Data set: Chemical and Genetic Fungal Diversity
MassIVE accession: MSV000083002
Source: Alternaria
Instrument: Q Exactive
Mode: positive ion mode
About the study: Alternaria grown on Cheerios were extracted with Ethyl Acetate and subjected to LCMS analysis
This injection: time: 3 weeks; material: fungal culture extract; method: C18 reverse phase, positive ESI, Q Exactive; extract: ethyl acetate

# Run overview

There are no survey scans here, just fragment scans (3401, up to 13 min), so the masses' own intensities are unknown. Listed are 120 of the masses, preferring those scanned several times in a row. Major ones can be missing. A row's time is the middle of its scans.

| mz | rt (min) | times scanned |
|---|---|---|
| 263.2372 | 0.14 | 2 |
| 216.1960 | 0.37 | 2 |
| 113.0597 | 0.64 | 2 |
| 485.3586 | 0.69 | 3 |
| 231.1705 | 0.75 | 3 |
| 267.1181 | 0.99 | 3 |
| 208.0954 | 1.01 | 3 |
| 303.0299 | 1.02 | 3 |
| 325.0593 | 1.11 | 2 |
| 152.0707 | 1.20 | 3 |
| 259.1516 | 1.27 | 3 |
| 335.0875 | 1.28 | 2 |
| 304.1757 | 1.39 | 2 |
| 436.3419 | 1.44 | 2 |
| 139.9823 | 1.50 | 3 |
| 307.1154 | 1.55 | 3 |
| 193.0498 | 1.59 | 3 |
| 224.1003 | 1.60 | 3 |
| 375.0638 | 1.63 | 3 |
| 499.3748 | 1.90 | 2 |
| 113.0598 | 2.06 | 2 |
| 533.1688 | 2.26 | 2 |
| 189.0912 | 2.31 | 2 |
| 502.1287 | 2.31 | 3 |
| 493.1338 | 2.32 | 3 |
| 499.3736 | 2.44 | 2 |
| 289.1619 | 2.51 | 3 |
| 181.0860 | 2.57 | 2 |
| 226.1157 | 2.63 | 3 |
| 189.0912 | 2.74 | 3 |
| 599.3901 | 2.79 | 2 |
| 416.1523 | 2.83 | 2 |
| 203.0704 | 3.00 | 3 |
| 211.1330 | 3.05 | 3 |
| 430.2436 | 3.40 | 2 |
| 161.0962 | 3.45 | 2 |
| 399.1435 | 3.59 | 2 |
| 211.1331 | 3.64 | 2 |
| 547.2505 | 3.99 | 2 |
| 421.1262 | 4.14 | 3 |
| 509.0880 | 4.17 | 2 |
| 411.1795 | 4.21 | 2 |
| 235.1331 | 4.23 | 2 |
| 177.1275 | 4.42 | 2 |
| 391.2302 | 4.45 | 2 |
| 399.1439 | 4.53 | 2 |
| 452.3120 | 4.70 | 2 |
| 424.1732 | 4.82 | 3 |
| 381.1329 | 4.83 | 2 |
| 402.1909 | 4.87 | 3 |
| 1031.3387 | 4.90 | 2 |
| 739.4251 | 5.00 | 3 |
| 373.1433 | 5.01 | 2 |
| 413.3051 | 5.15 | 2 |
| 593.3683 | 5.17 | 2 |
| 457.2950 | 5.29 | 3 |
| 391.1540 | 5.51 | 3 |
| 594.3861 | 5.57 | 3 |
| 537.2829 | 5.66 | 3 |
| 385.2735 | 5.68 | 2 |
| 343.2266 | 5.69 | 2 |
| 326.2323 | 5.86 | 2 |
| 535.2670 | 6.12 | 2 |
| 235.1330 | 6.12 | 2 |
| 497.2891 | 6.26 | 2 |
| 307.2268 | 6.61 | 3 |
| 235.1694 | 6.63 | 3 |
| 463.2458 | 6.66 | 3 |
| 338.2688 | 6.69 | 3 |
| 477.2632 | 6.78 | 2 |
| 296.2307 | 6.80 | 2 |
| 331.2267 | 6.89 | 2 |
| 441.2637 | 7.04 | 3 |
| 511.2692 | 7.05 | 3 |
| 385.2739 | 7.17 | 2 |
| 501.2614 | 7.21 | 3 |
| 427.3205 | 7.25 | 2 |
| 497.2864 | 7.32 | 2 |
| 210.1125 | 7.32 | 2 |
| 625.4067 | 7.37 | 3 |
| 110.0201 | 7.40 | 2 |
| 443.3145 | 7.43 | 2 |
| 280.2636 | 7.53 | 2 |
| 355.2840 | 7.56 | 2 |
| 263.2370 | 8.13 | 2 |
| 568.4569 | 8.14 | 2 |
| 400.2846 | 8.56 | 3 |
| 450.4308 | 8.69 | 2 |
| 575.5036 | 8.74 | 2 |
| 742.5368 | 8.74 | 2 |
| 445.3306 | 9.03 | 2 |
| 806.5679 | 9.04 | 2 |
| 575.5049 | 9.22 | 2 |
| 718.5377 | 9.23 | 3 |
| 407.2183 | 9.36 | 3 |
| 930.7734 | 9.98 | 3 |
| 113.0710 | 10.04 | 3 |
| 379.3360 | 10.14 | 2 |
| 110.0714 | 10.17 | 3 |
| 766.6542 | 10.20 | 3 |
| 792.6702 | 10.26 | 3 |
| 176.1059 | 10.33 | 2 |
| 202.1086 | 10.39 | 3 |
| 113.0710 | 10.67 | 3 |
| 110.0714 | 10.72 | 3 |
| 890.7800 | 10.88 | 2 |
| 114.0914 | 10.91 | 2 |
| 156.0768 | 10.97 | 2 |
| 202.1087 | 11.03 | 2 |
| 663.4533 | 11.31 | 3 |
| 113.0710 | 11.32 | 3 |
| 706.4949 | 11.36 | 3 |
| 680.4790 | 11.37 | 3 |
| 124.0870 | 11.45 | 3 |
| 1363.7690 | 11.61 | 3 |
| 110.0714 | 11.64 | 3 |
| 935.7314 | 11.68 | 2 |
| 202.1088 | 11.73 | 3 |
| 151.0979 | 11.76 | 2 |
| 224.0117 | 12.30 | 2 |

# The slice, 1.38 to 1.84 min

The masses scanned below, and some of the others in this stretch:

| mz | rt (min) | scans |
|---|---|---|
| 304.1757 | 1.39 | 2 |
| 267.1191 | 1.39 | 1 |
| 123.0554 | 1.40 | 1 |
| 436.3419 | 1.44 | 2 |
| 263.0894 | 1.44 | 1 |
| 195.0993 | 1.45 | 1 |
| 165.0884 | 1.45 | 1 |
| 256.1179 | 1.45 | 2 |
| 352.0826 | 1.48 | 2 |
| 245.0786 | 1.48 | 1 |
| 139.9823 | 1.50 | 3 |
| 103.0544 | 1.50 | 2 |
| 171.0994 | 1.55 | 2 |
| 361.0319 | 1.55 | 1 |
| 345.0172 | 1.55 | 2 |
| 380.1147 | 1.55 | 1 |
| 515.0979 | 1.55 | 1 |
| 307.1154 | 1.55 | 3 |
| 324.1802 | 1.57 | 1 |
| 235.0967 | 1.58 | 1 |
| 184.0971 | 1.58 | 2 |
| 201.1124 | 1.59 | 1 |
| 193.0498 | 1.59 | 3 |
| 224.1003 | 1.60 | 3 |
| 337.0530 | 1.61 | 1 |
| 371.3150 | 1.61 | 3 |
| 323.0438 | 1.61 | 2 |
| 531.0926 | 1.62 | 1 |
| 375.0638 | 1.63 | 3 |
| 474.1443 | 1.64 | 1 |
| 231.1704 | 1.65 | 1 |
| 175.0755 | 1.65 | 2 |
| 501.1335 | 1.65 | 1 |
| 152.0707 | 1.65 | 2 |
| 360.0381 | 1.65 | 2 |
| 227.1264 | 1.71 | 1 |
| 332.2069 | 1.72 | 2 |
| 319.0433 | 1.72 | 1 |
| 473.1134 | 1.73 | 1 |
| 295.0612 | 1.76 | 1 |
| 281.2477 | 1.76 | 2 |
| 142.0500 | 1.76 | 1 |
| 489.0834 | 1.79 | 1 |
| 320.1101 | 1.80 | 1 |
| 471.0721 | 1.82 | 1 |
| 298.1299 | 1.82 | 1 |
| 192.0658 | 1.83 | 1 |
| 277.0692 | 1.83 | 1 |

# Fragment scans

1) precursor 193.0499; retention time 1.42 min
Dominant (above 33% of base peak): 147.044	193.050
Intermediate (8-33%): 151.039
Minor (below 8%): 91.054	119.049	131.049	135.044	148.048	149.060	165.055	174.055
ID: Ion C10H9O4+, likely [M+H]+ of C10H8O4; structure open.
Peak formulas, by exact mass: m/z 119.049 C8H7O+ (loss of C2H2O3); m/z 147.044 C9H7O2+ (loss of CH2O2); m/z 149.060 C9H9O2+ (loss of CO2); m/z 151.039 C8H7O3+ (loss of C2H2O); m/z 165.055 C9H9O3+ (loss of CO); m/z 193.050 C10H9O4+ (precursor)

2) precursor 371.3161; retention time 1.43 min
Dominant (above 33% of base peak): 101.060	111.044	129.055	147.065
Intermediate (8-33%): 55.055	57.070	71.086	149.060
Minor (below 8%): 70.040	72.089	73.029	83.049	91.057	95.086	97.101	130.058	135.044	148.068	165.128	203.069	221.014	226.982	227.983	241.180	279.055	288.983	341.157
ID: [M+H]+ of C22H42O4. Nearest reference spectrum Di(2-ethylhexyl) adipate, CCCCC(CC)COC(=O)CCCCC(=O)OCC(CC)CCCC; the fit is partial, so an isomer is as likely. Class: Lipids and lipid-like molecules > Fatty Acyls.
Peak formulas, by exact mass: m/z 55.055 C4H7+; m/z 57.070 C4H9+; m/z 71.086 C5H11+; m/z 83.049 C5H7O+; m/z 101.060 C5H9O2+; m/z 111.044 C6H7O2+; m/z 129.055 C6H9O3+; m/z 147.065 C6H11O4+

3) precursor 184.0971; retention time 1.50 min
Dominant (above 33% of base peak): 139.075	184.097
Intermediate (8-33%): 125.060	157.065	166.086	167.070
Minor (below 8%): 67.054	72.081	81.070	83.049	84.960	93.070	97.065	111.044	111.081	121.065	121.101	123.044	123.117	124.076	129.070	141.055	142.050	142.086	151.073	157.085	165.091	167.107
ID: Ion C9H14NO3+, likely [M+H]+ of C9H13NO3; structure open.
Possible structures for C9H13NO3 [M+H]+ (probability): 3-Aipta, CC(=O)C1=C(O)C(C(C)C)NC1=O (0.20); other (0.80)
Peak formulas, by exact mass: m/z 67.054 C5H7+ (loss of C4H7NO3); m/z 72.081 C4H10N+ (loss of C5H4O3); m/z 81.070 C6H9+ (loss of C3H5NO3); m/z 83.049 C5H7O+ (loss of C4H7NO2); m/z 93.070 C7H9+ (loss of C2H5NO3); m/z 97.065 C6H9O+ (loss of C3H5NO2); m/z 111.044 C6H7O2+ (loss of C3H7NO); m/z 111.081 C7H11O+ (loss of C2H3NO2); m/z 121.065 C8H9O+ (loss of CH5NO2); m/z 123.044 C7H7O2+ (loss of C2H7NO); m/z 124.076 C7H10NO+ (loss of C2H4O2); m/z 125.060 C7H9O2+ (loss of C2H5NO); m/z 139.075 C8H11O2+ (loss of CH3NO); m/z 141.055 C7H9O3+ (loss of C2H5N); m/z 142.050 C6H8NO3+ (loss of C3H6); m/z 142.086 C7H12NO2+ (loss of C2H2O); m/z 157.085 C8H13O3+ (loss of HCN); m/z 166.086 C9H12NO2+ (loss of H2O); m/z 167.070 C9H11O3+ (loss of NH3); m/z 184.097 C9H14NO3+ (precursor)

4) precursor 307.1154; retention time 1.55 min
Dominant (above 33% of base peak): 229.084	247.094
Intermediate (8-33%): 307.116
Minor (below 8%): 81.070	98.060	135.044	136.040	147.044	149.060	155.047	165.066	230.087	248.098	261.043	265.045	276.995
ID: Ion C14H20NaO6+, likely [M+Na]+ of C14H20O6; structure open.
Peak formulas, by exact mass: m/z 229.084 C12H14NaO3+ (loss of C2H6O3); m/z 247.094 C12H16NaO4+ (loss of C2H4O2); m/z 307.116 C14H20NaO6+ (precursor)

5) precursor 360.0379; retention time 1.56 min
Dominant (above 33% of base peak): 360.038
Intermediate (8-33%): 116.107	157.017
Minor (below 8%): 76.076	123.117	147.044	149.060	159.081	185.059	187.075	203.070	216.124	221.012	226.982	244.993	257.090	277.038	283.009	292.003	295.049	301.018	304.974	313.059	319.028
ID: Fragments with one fitting formula: 123.117 C9H15+, 116.107 C6H14NO+, 76.076 C3H10NO+. No formula scored well. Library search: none.

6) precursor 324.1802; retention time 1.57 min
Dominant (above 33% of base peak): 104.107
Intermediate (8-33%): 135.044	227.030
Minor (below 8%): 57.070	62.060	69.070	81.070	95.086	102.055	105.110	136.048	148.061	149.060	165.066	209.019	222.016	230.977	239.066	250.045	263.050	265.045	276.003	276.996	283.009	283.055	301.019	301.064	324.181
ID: Tentative composition C17H26NO5+.
Peak formulas, by exact mass: m/z 62.060 C2H8NO+; m/z 104.107 C5H14NO+; m/z 135.044 C8H7O2+ (loss of C9H19NO3); m/z 324.181 C17H26NO5+ (precursor)

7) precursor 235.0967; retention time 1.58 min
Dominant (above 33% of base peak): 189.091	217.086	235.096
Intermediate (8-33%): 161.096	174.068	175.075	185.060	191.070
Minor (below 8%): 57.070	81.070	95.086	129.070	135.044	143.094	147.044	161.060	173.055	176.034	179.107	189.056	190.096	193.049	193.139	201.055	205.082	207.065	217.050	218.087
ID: Ion C13H15O4+, likely [M+H]+ of C13H14O4; structure open.
Peak formulas, by exact mass: m/z 147.044 C9H7O2+ (loss of C4H8O2); m/z 161.060 C10H9O2+ (loss of C3H6O2); m/z 161.096 C11H13O+ (loss of C2H2O3); m/z 175.075 C11H11O2+ (loss of C2H4O2); m/z 185.060 C12H9O2+; m/z 189.091 C12H13O2+ (loss of CH2O2); m/z 191.070 C11H11O3+ (loss of C2H4O); m/z 193.049 C10H9O4+ (loss of C3H6); m/z 207.065 C11H11O4+ (loss of C2H4); m/z 217.086 C13H13O3+ (loss of H2O); m/z 235.096 C13H15O4+ (precursor)

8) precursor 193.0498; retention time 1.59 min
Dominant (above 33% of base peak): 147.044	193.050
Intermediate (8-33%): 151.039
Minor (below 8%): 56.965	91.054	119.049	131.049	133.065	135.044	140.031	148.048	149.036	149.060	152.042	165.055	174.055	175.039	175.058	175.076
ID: Ion C10H9O4+, likely [M+H]+ of C10H8O4; structure open.
Peak formulas, by exact mass: m/z 119.049 C8H7O+ (loss of C2H2O3); m/z 147.044 C9H7O2+ (loss of CH2O2); m/z 149.060 C9H9O2+ (loss of CO2); m/z 151.039 C8H7O3+ (loss of C2H2O); m/z 193.050 C10H9O4+ (precursor)

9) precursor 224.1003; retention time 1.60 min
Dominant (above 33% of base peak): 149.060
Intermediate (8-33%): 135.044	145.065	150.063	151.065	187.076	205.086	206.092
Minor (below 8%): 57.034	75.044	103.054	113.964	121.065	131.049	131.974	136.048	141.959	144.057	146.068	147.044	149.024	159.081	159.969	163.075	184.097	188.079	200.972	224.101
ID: Ion C12H15O4+, likely [M+H]+ of C12H14O4; structure open. The selected precursor is its M+1 isotope peak.

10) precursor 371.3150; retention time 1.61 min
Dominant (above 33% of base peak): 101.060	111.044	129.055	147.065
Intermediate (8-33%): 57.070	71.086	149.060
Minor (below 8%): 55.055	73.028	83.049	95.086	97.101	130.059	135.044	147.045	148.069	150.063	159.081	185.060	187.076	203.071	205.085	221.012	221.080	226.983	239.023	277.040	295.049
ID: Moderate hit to Di(2-ethylhexyl) adipate, CCCCC(CC)COC(=O)CCCCC(=O)OCC(CC)CCCC; C22H42O4 as [M+H]+. The formula is firmer than the structure. Belongs to Lipids and lipid-like molecules / Fatty Acyls.
Peak formulas, by exact mass: m/z 55.055 C4H7+; m/z 57.070 C4H9+; m/z 71.086 C5H11+; m/z 101.060 C5H9O2+; m/z 111.044 C6H7O2+; m/z 129.055 C6H9O3+; m/z 147.065 C6H11O4+

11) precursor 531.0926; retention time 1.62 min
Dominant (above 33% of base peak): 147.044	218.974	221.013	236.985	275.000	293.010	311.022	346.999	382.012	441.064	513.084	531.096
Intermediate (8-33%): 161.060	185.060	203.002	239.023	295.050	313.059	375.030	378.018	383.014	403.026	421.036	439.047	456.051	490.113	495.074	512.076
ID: Best formula C19H12F2N10O7 as [M+H]+; not identified further.
Peak formulas, by exact mass: m/z 147.044 C9H7O2+; m/z 203.002 C5HF2N4O3+; m/z 221.013 C5H3F2N4O4+; m/z 236.985 C7H3F2O7+; m/z 275.000 C10H5F2O7+; m/z 441.064 C18H9F2N7O5+•; m/z 456.051 C18H8F2N7O6+ (loss of CH5N3O); m/z 495.074 C19H9F2N10O5+ (loss of 2 H2O); m/z 512.076 C19H10F2N10O6+•; m/z 513.084 C19H11F2N10O6+ (loss of H2O); m/z 531.096 C19H13F2N10O7+ (precursor)

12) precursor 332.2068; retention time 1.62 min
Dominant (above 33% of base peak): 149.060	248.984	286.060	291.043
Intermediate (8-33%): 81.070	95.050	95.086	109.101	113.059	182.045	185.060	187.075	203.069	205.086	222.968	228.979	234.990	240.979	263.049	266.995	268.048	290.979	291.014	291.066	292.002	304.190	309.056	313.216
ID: Tentative composition C16H30NO6+.

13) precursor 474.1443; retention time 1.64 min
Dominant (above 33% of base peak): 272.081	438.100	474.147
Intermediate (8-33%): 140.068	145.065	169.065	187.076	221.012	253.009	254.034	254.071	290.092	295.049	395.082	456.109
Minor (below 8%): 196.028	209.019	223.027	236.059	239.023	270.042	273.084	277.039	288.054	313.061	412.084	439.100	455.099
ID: No formula scored well. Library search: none.

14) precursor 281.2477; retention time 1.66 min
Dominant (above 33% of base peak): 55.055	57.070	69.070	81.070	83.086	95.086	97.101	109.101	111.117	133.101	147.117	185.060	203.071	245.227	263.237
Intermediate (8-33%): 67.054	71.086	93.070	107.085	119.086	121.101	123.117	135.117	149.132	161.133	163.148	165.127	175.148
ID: Composition C18H33O2+; not identified further. Class: Fatty Acyls.
Peak formulas, by exact mass: m/z 55.055 C4H7+; m/z 57.070 C4H9+; m/z 67.054 C5H7+; m/z 69.070 C5H9+; m/z 71.086 C5H11+; m/z 81.070 C6H9+; m/z 83.086 C6H11+ (loss of C12H22O2); m/z 93.070 C7H9+ (loss of C11H24O2); m/z 95.086 C7H11+ (loss of C11H22O2); m/z 97.101 C7H13+ (loss of C11H20O2); m/z 107.085 C8H11+ (loss of C10H22O2); m/z 109.101 C8H13+ (loss of C10H20O2); m/z 111.117 C8H15+ (loss of C10H18O2); m/z 119.086 C9H11+; m/z 121.101 C9H13+ (loss of C9H20O2); m/z 123.117 C9H15+ (loss of C9H18O2); m/z 133.101 C10H13+; m/z 135.117 C10H15+ (loss of C8H18O2); m/z 147.117 C11H15+; m/z 149.132 C11H17+ (loss of C7H16O2); m/z 163.148 C12H19+ (loss of C6H14O2); m/z 165.127 C11H17O+ (loss of C7H16O); m/z 245.227 C18H29+ (loss of 2 H2O); m/z 263.237 C18H31O+ (loss of H2O)

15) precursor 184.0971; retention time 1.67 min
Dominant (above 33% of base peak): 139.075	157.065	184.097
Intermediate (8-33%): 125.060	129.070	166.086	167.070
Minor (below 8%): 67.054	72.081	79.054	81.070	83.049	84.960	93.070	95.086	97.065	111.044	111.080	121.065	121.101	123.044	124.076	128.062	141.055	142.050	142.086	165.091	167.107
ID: Ion C9H14NO3+, likely [M+H]+ of C9H13NO3; structure open.
Possible structures for C9H13NO3 [M+H]+ (probability): 3-Aipta, CC(=O)C1=C(O)C(C(C)C)NC1=O (0.19); other (0.81)
Peak formulas, by exact mass: m/z 67.054 C5H7+ (loss of C4H7NO3); m/z 72.081 C4H10N+ (loss of C5H4O3); m/z 79.054 C6H7+ (loss of C3H7NO3); m/z 81.070 C6H9+ (loss of C3H5NO3); m/z 83.049 C5H7O+ (loss of C4H7NO2); m/z 93.070 C7H9+ (loss of C2H5NO3); m/z 95.086 C7H11+ (loss of C2H3NO3); m/z 97.065 C6H9O+ (loss of C3H5NO2); m/z 111.044 C6H7O2+ (loss of C3H7NO); m/z 111.080 C7H11O+ (loss of C2H3NO2); m/z 121.065 C8H9O+ (loss of CH5NO2); m/z 123.044 C7H7O2+ (loss of C2H7NO); m/z 124.076 C7H10NO+ (loss of C2H4O2); m/z 125.060 C7H9O2+ (loss of C2H5NO); m/z 139.075 C8H11O2+ (loss of CH3NO); m/z 141.055 C7H9O3+ (loss of C2H5N); m/z 142.050 C6H8NO3+ (loss of C3H6); m/z 142.086 C7H12NO2+ (loss of C2H2O); m/z 166.086 C9H12NO2+ (loss of H2O); m/z 167.070 C9H11O3+ (loss of NH3); m/z 184.097 C9H14NO3+ (precursor)

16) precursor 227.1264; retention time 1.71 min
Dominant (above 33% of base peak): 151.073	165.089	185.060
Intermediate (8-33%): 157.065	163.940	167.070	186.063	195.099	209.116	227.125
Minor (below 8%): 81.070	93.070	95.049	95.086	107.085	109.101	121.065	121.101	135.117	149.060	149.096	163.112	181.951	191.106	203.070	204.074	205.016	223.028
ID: Mass differences fit H2O to 209.116, CH4O to 195.099. Fragments with one fitting formula: 163.112 C11H15O+, 95.086 C7H11+, 95.049 C6H7O+, 93.070 C7H9+. No formula scored well. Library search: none.

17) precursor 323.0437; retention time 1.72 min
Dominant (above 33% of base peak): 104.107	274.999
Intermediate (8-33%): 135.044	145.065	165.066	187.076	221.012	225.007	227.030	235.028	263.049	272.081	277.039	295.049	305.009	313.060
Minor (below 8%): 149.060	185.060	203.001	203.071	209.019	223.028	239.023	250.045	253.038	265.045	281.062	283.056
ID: Likely metal adduct ion.

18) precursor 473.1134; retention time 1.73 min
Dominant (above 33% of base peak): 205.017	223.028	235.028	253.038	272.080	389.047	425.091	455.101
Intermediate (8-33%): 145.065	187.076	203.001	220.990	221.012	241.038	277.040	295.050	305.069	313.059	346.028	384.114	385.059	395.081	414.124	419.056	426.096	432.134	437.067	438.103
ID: Likely metal adduct ion.

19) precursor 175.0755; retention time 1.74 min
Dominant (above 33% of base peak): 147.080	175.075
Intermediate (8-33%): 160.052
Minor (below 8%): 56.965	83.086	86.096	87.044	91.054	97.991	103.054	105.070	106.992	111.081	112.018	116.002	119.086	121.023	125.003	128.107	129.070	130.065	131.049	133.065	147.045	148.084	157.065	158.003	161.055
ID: Composition C11H11O2+; not identified further.
Possible structures for C11H10O2 [M+H]+ (probability): Menadiol, Cc1cc(O)c2ccccc2c1O (0.15); other (0.85)
Peak formulas, by exact mass: m/z 103.054 C8H7+ (loss of C3H4O2); m/z 119.086 C9H11+ (loss of C2O2); m/z 129.070 C10H9+ (loss of CH2O2); m/z 131.049 C9H7O+ (loss of C2H4O); m/z 147.080 C10H11O+ (loss of CO); m/z 157.065 C11H9O+ (loss of H2O); m/z 160.052 C10H8O2+•; m/z 175.075 C11H11O2+ (precursor)

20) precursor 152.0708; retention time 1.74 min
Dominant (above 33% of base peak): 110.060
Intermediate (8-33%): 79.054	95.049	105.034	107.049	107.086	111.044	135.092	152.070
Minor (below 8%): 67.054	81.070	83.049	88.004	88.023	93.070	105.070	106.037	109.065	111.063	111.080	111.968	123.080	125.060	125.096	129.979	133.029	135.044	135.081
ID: Ion C8H10NO2+, likely [M+H]+ of C8H9NO2; structure open.
Possible structures for C8H9NO2 [M+H]+ (probability): Acetaminophen, CC(=O)Nc1ccc(O)cc1 (0.26); 3-Acetamidophenol, CC(=O)Nc1cccc(O)c1 (0.13); other (0.61)
Peak formulas, by exact mass: m/z 67.054 C5H7+ (loss of C3H3NO2); m/z 79.054 C6H7+ (loss of C2H3NO2); m/z 83.049 C5H7O+ (loss of C3H3NO); m/z 93.070 C7H9+ (loss of CHNO2); m/z 95.049 C6H7O+ (loss of C2H3NO); m/z 105.034 C7H5O+ (loss of CH5NO); m/z 107.049 C7H7O+ (loss of CH3NO); m/z 110.060 C6H8NO+ (loss of C2H2O); m/z 111.044 C6H7O2+ (loss of C2H3N); m/z 125.060 C7H9O2+ (loss of HCN); m/z 135.044 C8H7O2+ (loss of NH3); m/z 152.070 C8H10NO2+ (precursor)

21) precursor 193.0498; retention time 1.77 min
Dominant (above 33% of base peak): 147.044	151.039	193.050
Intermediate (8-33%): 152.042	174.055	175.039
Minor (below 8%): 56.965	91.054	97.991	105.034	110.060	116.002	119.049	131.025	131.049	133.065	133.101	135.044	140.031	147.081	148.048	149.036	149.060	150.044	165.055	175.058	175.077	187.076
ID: Ion C10H9O4+, likely [M+H]+ of C10H8O4; structure open.
Peak formulas, by exact mass: m/z 119.049 C8H7O+ (loss of C2H2O3); m/z 147.044 C9H7O2+ (loss of CH2O2); m/z 149.060 C9H9O2+ (loss of CO2); m/z 151.039 C8H7O3+ (loss of C2H2O); m/z 175.039 C10H7O3+ (loss of H2O); m/z 193.050 C10H9O4+ (precursor)

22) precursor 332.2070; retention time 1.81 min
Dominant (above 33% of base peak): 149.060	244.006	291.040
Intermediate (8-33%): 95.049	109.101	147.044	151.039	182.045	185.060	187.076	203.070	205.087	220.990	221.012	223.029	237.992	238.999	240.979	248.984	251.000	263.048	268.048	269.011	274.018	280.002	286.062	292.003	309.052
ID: Tentative composition C16H30NO6+. This scan alone may not settle the call. Much of the strong signal is not assigned to this ion.

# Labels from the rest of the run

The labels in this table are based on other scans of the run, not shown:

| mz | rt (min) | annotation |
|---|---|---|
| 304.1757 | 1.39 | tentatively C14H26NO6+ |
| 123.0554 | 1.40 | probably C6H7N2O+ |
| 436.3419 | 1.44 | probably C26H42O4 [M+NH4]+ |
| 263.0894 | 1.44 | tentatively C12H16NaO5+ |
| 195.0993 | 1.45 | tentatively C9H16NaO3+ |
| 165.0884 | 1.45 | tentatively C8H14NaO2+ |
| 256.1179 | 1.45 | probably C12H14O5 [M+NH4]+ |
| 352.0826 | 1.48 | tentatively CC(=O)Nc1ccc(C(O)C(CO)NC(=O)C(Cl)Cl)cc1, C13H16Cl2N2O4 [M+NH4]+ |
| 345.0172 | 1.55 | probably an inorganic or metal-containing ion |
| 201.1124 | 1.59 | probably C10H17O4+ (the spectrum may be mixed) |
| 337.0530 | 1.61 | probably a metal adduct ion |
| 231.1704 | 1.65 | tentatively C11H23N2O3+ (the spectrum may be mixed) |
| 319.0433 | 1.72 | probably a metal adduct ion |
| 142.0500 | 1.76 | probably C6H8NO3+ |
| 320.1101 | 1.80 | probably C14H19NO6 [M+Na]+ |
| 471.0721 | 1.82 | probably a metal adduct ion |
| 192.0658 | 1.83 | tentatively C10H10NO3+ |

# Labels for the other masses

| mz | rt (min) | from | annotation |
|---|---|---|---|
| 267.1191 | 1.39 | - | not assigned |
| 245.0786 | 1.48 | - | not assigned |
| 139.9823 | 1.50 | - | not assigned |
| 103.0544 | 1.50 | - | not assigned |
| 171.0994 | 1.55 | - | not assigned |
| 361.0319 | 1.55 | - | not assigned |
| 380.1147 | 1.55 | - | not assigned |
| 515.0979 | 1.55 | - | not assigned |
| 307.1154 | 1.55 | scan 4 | probably C14H20O6 [M+Na]+ |
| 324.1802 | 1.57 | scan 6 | tentatively C17H26NO5+ |
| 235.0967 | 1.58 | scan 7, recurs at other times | probably C13H14O4 [M+H]+ (perhaps background, or a peak's tail) |
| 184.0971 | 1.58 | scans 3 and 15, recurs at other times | probably C9H13NO3 [M+H]+ (perhaps background, or a peak's tail) |
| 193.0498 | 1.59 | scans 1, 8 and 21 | probably C10H8O4 [M+H]+ |
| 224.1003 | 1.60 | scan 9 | perhaps an isotope peak of C12H15O4+ |
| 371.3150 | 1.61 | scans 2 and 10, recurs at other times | tentatively Di(2-ethylhexyl) adipate or an isomer, C22H42O4 [M+H]+, usually a lab contaminant (perhaps background, or a peak's tail) |
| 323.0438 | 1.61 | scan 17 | probably a metal adduct ion |
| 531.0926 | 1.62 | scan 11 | probably C19H12F2N10O7 [M+H]+ |
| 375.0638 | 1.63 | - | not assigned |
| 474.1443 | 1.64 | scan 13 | not assigned |
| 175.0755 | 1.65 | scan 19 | C11H11O2+ |
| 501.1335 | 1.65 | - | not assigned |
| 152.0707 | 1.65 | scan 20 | probably C8H9NO2 [M+H]+ |
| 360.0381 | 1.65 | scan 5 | not assigned |
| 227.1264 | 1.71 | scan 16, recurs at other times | not assigned (perhaps background, or a peak's tail) |
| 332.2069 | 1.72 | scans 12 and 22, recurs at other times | tentatively C16H30NO6+ (perhaps background, or a peak's tail) |
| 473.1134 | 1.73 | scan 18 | probably a metal adduct ion |
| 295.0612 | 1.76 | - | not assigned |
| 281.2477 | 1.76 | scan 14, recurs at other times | C18H33O2+ (perhaps background, or a peak's tail) |
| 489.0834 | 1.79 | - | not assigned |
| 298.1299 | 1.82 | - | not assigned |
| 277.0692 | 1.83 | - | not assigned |